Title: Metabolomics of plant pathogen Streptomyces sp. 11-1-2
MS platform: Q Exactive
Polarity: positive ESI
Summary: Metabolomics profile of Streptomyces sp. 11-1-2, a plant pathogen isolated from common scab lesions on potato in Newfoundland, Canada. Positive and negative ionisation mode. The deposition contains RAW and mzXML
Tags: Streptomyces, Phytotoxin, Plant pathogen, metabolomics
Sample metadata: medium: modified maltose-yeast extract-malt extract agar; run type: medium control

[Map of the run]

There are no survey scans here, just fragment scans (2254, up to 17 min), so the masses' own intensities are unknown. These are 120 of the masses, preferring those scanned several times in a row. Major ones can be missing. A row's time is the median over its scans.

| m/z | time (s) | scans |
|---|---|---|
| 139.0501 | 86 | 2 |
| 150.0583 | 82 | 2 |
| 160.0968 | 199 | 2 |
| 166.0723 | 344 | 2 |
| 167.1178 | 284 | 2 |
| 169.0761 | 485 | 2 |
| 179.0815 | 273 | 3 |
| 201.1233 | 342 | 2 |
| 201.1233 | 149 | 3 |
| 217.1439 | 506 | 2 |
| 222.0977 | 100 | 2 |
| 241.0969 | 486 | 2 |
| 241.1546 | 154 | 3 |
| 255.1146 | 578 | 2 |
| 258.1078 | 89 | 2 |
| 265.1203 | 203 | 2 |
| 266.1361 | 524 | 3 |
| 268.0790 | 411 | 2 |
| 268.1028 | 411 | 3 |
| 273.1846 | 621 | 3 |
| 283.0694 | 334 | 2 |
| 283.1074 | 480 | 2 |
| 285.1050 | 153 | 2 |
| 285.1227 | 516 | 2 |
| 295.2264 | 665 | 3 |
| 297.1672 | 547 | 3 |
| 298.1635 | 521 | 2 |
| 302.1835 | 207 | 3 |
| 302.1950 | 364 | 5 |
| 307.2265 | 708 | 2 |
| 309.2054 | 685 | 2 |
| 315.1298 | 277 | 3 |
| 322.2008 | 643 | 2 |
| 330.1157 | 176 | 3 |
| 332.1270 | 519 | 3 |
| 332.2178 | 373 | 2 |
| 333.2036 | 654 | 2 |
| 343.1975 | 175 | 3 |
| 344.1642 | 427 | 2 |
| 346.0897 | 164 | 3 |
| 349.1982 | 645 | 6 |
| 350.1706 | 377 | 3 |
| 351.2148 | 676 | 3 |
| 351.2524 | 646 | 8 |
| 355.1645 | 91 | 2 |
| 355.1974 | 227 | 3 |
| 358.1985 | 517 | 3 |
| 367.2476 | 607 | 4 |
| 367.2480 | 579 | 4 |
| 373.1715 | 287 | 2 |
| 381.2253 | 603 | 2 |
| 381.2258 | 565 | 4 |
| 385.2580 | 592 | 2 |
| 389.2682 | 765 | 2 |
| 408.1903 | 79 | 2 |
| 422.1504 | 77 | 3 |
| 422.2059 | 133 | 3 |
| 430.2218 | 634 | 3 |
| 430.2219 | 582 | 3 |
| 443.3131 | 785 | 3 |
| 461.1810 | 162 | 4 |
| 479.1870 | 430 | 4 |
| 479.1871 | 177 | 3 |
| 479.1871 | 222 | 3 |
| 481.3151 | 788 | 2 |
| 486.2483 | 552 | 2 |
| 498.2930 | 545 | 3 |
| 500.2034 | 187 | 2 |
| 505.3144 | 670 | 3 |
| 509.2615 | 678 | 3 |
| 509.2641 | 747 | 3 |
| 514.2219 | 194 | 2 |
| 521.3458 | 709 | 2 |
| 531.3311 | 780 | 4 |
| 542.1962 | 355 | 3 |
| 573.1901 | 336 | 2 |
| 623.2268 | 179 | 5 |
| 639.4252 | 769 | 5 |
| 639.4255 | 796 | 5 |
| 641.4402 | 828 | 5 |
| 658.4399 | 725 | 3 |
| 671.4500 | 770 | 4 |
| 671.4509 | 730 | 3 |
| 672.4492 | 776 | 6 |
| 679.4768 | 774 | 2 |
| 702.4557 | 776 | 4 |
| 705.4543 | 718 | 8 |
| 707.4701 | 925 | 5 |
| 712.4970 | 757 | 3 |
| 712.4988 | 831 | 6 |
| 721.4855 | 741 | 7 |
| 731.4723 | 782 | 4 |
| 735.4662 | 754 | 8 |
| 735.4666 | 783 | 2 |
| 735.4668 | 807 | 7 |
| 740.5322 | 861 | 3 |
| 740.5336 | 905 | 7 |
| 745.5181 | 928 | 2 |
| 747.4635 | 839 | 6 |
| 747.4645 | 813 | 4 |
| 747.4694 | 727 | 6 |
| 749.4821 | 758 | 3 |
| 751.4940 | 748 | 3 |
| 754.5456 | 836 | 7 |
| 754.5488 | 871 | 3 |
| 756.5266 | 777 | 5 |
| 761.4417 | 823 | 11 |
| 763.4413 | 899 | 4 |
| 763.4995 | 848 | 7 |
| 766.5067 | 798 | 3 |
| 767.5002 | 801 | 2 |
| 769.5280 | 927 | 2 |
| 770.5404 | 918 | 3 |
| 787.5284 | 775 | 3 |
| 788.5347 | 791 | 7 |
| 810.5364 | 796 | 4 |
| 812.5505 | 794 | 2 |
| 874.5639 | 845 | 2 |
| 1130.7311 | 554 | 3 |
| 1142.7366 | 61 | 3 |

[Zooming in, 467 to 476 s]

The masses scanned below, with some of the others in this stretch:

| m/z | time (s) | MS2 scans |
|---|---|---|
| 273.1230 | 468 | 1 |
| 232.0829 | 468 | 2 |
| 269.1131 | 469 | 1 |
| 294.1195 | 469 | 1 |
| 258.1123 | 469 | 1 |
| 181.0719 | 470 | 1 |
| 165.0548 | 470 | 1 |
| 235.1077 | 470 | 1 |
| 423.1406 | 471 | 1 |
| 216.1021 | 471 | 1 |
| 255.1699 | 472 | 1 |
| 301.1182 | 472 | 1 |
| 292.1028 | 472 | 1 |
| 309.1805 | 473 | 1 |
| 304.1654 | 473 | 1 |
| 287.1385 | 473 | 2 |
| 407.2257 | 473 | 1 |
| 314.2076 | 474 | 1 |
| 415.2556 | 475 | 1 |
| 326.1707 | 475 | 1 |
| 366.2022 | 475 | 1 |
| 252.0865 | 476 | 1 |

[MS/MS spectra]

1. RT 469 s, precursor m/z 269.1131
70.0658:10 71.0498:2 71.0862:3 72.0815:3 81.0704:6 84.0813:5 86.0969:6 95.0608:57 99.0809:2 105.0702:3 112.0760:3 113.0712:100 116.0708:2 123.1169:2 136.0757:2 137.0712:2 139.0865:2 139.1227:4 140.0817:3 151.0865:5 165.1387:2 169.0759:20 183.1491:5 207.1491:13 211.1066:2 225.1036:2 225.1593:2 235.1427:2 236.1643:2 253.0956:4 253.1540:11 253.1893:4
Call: Ion formula probably C12H17N2O5+. (p = 0.83).
Assigned peaks:
70.0658 = C4H8N+
81.0704 = C6H9+
84.0813 = C5H10N+
86.0969 = C5H12N+
95.0608 = C5H7N2+
113.0712 = C5H9N2O+
151.0865 = C8H11N2O+
169.0759 = C11H9N2+

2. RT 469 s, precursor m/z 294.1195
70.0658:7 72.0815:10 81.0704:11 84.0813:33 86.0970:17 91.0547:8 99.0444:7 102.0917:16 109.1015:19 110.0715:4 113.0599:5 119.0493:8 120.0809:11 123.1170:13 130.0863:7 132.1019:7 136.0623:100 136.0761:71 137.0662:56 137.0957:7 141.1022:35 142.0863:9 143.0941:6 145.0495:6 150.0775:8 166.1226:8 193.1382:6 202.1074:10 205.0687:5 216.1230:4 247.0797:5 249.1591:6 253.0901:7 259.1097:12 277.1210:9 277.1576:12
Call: Small ions: 150.0775 C6H8N5+, 145.0495 C6H9O4+, 142.0863 C7H12NO2+, 141.1022 C7H13N2O+, 136.0623 C5H6N5+, 132.1019 C6H14NO2+, 130.0863 C6H12NO2+, 123.1170 C9H15+, 120.0809 C8H10N+, 102.0917 C5H12NO+, 99.0444 C5H7O2+, 91.0547 C7H7+, 86.0970 C5H12N+, 84.0813 C5H10N+, 81.0704 C6H9+. Possible markers: 136.0623 (protonated adenine), 86.0970 (leucine or isoleucine immonium), 84.0813 (lysine or pipecolate immonium). Formula: undetermined. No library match.

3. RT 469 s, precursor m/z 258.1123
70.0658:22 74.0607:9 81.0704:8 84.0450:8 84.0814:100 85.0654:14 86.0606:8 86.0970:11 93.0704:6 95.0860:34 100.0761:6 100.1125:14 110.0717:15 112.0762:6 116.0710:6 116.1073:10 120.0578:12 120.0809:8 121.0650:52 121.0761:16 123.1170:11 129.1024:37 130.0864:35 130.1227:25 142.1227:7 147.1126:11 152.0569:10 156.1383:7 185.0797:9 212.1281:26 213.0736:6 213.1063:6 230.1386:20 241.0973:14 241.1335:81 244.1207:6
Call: C15H16NO3+; most likely C15H15NO3 as [M+H]+. No structure assigned.

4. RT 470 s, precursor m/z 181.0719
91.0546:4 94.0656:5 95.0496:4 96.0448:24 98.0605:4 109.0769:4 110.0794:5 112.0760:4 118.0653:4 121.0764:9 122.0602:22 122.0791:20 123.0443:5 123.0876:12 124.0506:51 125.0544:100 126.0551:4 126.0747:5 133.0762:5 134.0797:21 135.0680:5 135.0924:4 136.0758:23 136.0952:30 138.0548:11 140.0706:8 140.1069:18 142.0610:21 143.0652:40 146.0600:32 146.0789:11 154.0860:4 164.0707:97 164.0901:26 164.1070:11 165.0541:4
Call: Ion formula probably C7H9N4O2+. The call may need more than this one scan. Much of the strong signal is not assigned to this ion.

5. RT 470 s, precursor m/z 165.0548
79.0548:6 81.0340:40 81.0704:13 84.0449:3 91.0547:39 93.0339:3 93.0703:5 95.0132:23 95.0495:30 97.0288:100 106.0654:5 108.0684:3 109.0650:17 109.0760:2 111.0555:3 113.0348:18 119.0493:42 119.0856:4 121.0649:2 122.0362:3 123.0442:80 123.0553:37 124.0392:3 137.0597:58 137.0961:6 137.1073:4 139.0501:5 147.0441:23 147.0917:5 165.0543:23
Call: Ion formula C9H9O3+; adduct and structure open. (p = 1.00).
Assigned peaks:
79.0548 = C6H7+ loss of C3H2O3
81.0340 = C5H5O+ loss of C4H4O2
81.0704 = C6H9+ loss of C3O3
91.0547 = C7H7+ loss of C2H2O3
93.0703 = C7H9+ loss of C2O3
95.0132 = C5H3O2+ loss of C4H6O
95.0495 = C6H7O+ loss of C3H2O2
97.0288 = C5H5O2+ loss of C4H4O
109.0650 = C7H9O+ loss of C2O2
119.0493 = C8H7O+ loss of CH2O2
123.0442 = C7H7O2+ loss of C2H2O
137.0597 = C8H9O2+ loss of CO
147.0441 = C9H7O2+ loss of H2O
165.0543 = C9H9O3+ precursor

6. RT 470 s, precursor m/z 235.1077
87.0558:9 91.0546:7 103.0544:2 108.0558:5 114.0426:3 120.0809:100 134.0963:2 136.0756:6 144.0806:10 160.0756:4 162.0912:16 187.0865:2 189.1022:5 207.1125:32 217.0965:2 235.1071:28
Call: Tentatively CYCLO(-PHE-SER), O=C1NC(Cc2ccccc2)C(=O)NC1CO or a related isomer (C12H14N2O3, [M+H]+). (p = 0.61). Class: Carboxylic acids and derivatives.
Assigned peaks:
87.0558 = C3H7N2O+
91.0546 = C7H7+
120.0809 = C8H10N+
136.0756 = C8H10NO+ loss of C4H5NO2
144.0806 = C10H10N+ loss of C2H5NO3
160.0756 = C10H10NO+ loss of C2H5NO2
162.0912 = C10H12NO+ loss of C2H3NO2
189.1022 = C11H13N2O+ loss of CH2O2
207.1125 = C11H15N2O2+ loss of CO
235.1071 = C12H15N2O3+ precursor

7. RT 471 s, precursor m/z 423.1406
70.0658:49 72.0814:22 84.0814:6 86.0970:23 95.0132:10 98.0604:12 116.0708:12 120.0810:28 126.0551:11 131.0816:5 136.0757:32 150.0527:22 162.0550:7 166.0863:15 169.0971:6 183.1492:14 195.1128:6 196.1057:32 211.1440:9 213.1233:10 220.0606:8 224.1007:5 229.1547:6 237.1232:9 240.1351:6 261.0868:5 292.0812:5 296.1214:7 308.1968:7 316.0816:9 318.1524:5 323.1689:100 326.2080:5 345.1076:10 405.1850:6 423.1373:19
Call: Small ions: 169.0971 C8H13N2O2+, 136.0757 C8H10NO+, 131.0816 C5H11N2O2+, 126.0551 C6H8NO2+, 120.0810 C8H10N+, 116.0708 C5H10NO2+, 98.0604 C5H8NO+, 95.0132 C5H3O2+, 86.0970 C5H12N+, 84.0814 C5H10N+. Possible markers: 136.0757 (tyrosine immonium), 120.0810 (phenylalanine immonium), 86.0970 (leucine or isoleucine immonium). Formula: undetermined. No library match.

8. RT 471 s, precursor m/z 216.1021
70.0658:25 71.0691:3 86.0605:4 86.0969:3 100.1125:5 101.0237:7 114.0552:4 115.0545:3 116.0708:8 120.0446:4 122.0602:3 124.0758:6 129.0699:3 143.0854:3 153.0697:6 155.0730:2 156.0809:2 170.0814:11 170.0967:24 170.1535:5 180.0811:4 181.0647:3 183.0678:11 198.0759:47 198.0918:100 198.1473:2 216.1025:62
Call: C13H14NO2+; most likely C13H13NO2 as [M+H]+. No structure assigned. (p = 0.85).
Assigned peaks:
70.0658 = C4H8N+
114.0552 = C5H8NO2+
116.0708 = C5H10NO2+
120.0446 = C7H6NO+ loss of C6H8O
124.0758 = C7H10NO+ loss of C6H4O
153.0697 = C12H9+ loss of CH5NO2
170.0967 = C12H12N+ loss of CH2O2
183.0678 = C12H9NO+•
198.0918 = C13H12NO+ loss of H2O
216.1025 = C13H14NO2+ precursor

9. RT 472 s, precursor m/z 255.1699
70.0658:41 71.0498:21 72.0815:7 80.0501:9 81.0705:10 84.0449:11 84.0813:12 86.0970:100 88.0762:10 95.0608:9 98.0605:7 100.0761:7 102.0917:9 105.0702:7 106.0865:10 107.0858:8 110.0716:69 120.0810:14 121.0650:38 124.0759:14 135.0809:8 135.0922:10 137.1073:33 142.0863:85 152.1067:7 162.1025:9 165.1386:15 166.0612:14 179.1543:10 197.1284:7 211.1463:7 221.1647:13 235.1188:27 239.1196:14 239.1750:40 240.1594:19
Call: Ion formula probably C13H23N2O3+. (p = 0.61).
Assigned peaks:
70.0658 = C4H8N+
71.0498 = C4H7O+
72.0815 = C4H10N+
80.0501 = C5H6N+
81.0705 = C6H9+
84.0449 = C4H6NO+
84.0813 = C5H10N+
86.0970 = C5H12N+
88.0762 = C4H10NO+
95.0608 = C5H7N2+
98.0605 = C5H8NO+
100.0761 = C5H10NO+
102.0917 = C5H12NO+
105.0702 = C8H9+
106.0865 = C4H12NO2+
107.0858 = C8H11+
120.0810 = C8H10N+
121.0650 = C8H9O+
124.0759 = C7H10NO+
135.0809 = C9H11O+
135.0922 = C8H11N2+
137.1073 = C8H13N2+
142.0863 = C7H12NO2+
152.1067 = C9H14NO+
165.1386 = C10H17N2+ loss of C3H6O3
179.1543 = C11H19N2+ loss of C2H4O3
197.1284 = C10H17N2O2+ loss of C3H6O

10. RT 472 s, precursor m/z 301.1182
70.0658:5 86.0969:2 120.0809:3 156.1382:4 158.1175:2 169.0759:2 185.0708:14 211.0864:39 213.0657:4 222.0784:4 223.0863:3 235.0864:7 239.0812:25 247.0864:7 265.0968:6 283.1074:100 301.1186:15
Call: [M+H]+ of C16H16N2O4; best candidate, uncertain: 3,4,5-trihydroxy-1-(9H-pyrido[3,4-b]indol-1-yl)pentan-1-one, O=C(CC(O)C(O)CO)c1nccc2c1[nH]c1ccccc12. (p = 0.63).
Assigned peaks:
70.0658 = C4H8N+
185.0708 = C11H9N2O+
211.0864 = C13H11N2O+ loss of C3H6O3
235.0864 = C15H11N2O+
239.0812 = C14H11N2O2+ loss of C2H6O2
247.0864 = C16H11N2O+ loss of 3 H2O
265.0968 = C16H13N2O2+ loss of 2 H2O
283.1074 = C16H15N2O3+ loss of H2O
301.1186 = C16H17N2O4+ precursor
Candidates for C16H16N2O4 [M+H]+, with the chance of each:
3,4,5-trihydroxy-1-(9H-pyrido[3,4-b]indol-1-yl)pentan-1-one, O=C(CC(O)C(O)CO)c1nccc2c1[nH]c1ccccc12 (0.63)
3,4,5-trihydroxy-2-(9H-pyrido[3,4-b]indol-1-yl)pentanal, O=CC(c1nccc2c1[nH]c1ccccc12)C(O)C(O)CO (0.03)
none of these (0.34)

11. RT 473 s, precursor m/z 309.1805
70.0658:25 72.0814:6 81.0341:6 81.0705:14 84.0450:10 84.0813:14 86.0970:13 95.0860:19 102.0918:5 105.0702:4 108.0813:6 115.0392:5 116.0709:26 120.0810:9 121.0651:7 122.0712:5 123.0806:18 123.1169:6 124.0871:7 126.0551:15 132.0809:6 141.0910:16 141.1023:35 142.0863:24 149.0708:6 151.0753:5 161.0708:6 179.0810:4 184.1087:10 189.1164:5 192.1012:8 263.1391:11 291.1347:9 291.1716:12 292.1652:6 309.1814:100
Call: C16H25N2O4+; most likely C16H24N2O4 as [M+H]+. No structure assigned. (p = 0.79).
Assigned peaks:
70.0658 = C4H8N+
72.0814 = C4H10N+
81.0341 = C5H5O+
81.0705 = C6H9+
84.0450 = C4H6NO+
84.0813 = C5H10N+
86.0970 = C5H12N+
95.0860 = C7H11+
102.0918 = C5H12NO+
105.0702 = C8H9+
108.0813 = C7H10N+
115.0392 = C5H7O3+
116.0709 = C5H10NO2+
120.0810 = C8H10N+
121.0651 = C8H9O+
123.0806 = C8H11O+
123.1169 = C9H15+
126.0551 = C6H8NO2+
132.0809 = C9H10N+
141.0910 = C8H13O2+
141.1023 = C7H13N2O+
142.0863 = C7H12NO2+
149.0708 = C8H9N2O+
151.0753 = C9H11O2+
161.0708 = C9H9N2O+
179.0810 = C9H11N2O2+
192.1012 = C11H14NO2+
263.1391 = C14H19N2O3+ loss of C2H6O
291.1716 = C16H23N2O3+ loss of H2O
309.1814 = C16H25N2O4+ precursor

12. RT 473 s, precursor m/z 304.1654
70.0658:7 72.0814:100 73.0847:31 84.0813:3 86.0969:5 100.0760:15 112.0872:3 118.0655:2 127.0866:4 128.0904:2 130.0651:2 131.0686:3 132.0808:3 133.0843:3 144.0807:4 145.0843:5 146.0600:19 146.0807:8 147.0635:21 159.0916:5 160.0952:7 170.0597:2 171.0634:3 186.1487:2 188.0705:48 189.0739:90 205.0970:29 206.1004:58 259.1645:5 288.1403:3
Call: [M+H]+ of C16H21N3O3; probably Val-trp, CC(C)C(N)C(=O)NC(Cc1c[nH]c2ccccc12)C(=O)O or a near isomer. (p = 0.88). Class: Carboxylic acids and derivatives.
Assigned peaks:
70.0658 = C4H8N+
72.0814 = C4H10N+
86.0969 = C5H12N+
100.0760 = C5H10NO+
127.0866 = C6H11N2O+
146.0600 = C9H8NO+
146.0807 = C6H12NO3+
159.0916 = C10H11N2+
188.0705 = C11H10NO2+
205.0970 = C11H13N2O2+ loss of C5H9NO
Candidates for C16H21N3O3 [M+H]+, with the chance of each:
Val-trp, CC(C)C(N)C(=O)NC(Cc1c[nH]c2ccccc12)C(=O)O (0.15)
NCCCCC(=O)NC(Cc1c[nH]c2ccccc12)C(=O)O (in silico) (0.03)
none of these (0.82)

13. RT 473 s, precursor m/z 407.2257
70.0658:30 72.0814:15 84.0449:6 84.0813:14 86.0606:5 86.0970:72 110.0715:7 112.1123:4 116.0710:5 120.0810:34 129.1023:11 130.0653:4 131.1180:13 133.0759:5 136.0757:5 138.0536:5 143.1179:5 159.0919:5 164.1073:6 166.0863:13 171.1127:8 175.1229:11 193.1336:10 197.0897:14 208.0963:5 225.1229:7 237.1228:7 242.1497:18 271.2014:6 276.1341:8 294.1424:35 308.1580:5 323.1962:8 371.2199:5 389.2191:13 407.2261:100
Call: C18H32N4NaO5+; most likely C18H32N4O5 as [M+Na]+. No structure assigned. (p = 0.90).
Assigned peaks:
70.0658 = C4H8N+
72.0814 = C4H10N+
84.0449 = C4H6NO+
84.0813 = C5H10N+
86.0606 = C4H8NO+
86.0970 = C5H12N+
110.0715 = C5H8N3+
112.1123 = C7H14N+
116.0710 = C5H10NO2+
120.0810 = C8H10N+
129.1023 = C6H13N2O+
130.0653 = C9H8N+
131.1180 = C6H15N2O+
133.0759 = C8H9N2+
136.0757 = C8H10NO+
143.1179 = C7H15N2O+
159.0919 = C10H11N2+
164.1073 = C10H14NO+
166.0863 = C9H12NO2+
171.1127 = C8H15N2O2+
175.1229 = C11H15N2+
193.1336 = C11H17N2O+
197.0897 = C7H14N2NaO3+
208.0963 = C11H14NO3+
225.1229 = C11H17N2O3+
237.1228 = C12H17N2O3+
242.1497 = C11H20N3O3+
271.2014 = C14H27N2O3+
294.1424 = C12H21N3NaO4+
308.1580 = C13H23N3NaO4+ loss of C5H9NO
323.1962 = C17H27N2O4+ loss of CH5N2NaO
407.2261 = C18H32N4NaO5+ precursor

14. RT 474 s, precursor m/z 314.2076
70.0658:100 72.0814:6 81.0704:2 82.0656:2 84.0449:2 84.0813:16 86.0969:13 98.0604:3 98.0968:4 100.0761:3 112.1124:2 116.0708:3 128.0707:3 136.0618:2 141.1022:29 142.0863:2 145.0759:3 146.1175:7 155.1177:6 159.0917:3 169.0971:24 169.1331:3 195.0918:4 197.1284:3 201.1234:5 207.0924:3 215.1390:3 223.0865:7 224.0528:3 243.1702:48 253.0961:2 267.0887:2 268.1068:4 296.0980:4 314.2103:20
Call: C15H28N3O4+; most likely C15H27N3O4 as [M+H]+. No structure assigned. (p = 0.95).
Assigned peaks:
70.0658 = C4H8N+
72.0814 = C4H10N+
84.0813 = C5H10N+
86.0969 = C5H12N+
141.1022 = C7H13N2O+
146.1175 = C7H16NO2+
155.1177 = C8H15N2O+
169.0971 = C8H13N2O2+
201.1234 = C9H17N2O3+
243.1702 = C12H23N2O3+ loss of C3H5NO
314.2103 = C15H28N3O4+ precursor

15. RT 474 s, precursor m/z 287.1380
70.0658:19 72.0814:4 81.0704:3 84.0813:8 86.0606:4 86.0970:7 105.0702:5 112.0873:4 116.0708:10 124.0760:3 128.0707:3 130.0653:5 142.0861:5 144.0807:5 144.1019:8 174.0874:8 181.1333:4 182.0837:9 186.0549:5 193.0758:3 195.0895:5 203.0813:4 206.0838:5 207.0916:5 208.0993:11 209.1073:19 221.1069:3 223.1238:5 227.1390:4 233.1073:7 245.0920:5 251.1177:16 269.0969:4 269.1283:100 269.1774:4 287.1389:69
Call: C16H19N2O3+; most likely C16H18N2O3 as [M+H]+. No structure assigned. (p = 0.94).
Assigned peaks:
70.0658 = C4H8N+
72.0814 = C4H10N+
84.0813 = C5H10N+
86.0970 = C5H12N+
105.0702 = C8H9+
116.0708 = C5H10NO2+
130.0653 = C9H8N+
142.0861 = C7H12NO2+
144.0807 = C10H10N+
144.1019 = C7H14NO2+
186.0549 = C11H8NO2+
207.0916 = C14H11N2+
208.0993 = C14H12N2+•
209.1073 = C14H13N2+ loss of C2H6O3
223.1238 = C15H15N2+ loss of CH2O2 + H2O
233.1073 = C16H13N2+ loss of 3 H2O
245.0920 = C13H13N2O3+ loss of C3H6
251.1177 = C16H15N2O+ loss of 2 H2O
269.1283 = C16H17N2O2+ loss of H2O
287.1389 = C16H19N2O3+ precursor

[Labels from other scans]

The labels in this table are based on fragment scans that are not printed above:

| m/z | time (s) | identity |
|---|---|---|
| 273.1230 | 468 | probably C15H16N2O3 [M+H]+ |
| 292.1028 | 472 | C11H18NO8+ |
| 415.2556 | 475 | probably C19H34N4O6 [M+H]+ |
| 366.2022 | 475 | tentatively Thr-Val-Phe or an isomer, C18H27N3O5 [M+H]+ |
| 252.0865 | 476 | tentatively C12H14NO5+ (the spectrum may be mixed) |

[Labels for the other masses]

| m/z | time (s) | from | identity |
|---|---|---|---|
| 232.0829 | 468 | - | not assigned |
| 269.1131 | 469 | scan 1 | tentatively C12H17N2O5+ |
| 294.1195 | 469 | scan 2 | not assigned |
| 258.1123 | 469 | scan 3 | probably C15H15NO3 [M+H]+ |
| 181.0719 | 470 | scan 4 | tentatively C7H9N4O2+ (the spectrum may be mixed) |
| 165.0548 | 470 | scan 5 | C9H9O3+ |
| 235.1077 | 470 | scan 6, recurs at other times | tentatively CYCLO(-PHE-SER) or an isomer, C12H14N2O3 [M+H]+ (perhaps background, or a peak's tail) |
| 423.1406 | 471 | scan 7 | not assigned |
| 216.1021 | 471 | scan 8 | probably C13H13NO2 [M+H]+ |
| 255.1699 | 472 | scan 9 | tentatively C13H23N2O3+ |
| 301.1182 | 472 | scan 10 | tentatively 3,4,5-trihydroxy-1-(9H-pyrido[3,4-b]indol-1-yl)pentan-1-one, C16H16N2O4 [M+H]+ |
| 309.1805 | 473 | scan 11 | probably C16H24N2O4 [M+H]+ |
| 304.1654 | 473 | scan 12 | likely Val-trp or an isomer, C16H21N3O3 [M+H]+ |
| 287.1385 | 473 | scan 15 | probably C16H18N2O3 [M+H]+ |
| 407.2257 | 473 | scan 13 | probably C18H32N4O5 [M+Na]+ |
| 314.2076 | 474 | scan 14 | probably C15H27N3O4 [M+H]+ |
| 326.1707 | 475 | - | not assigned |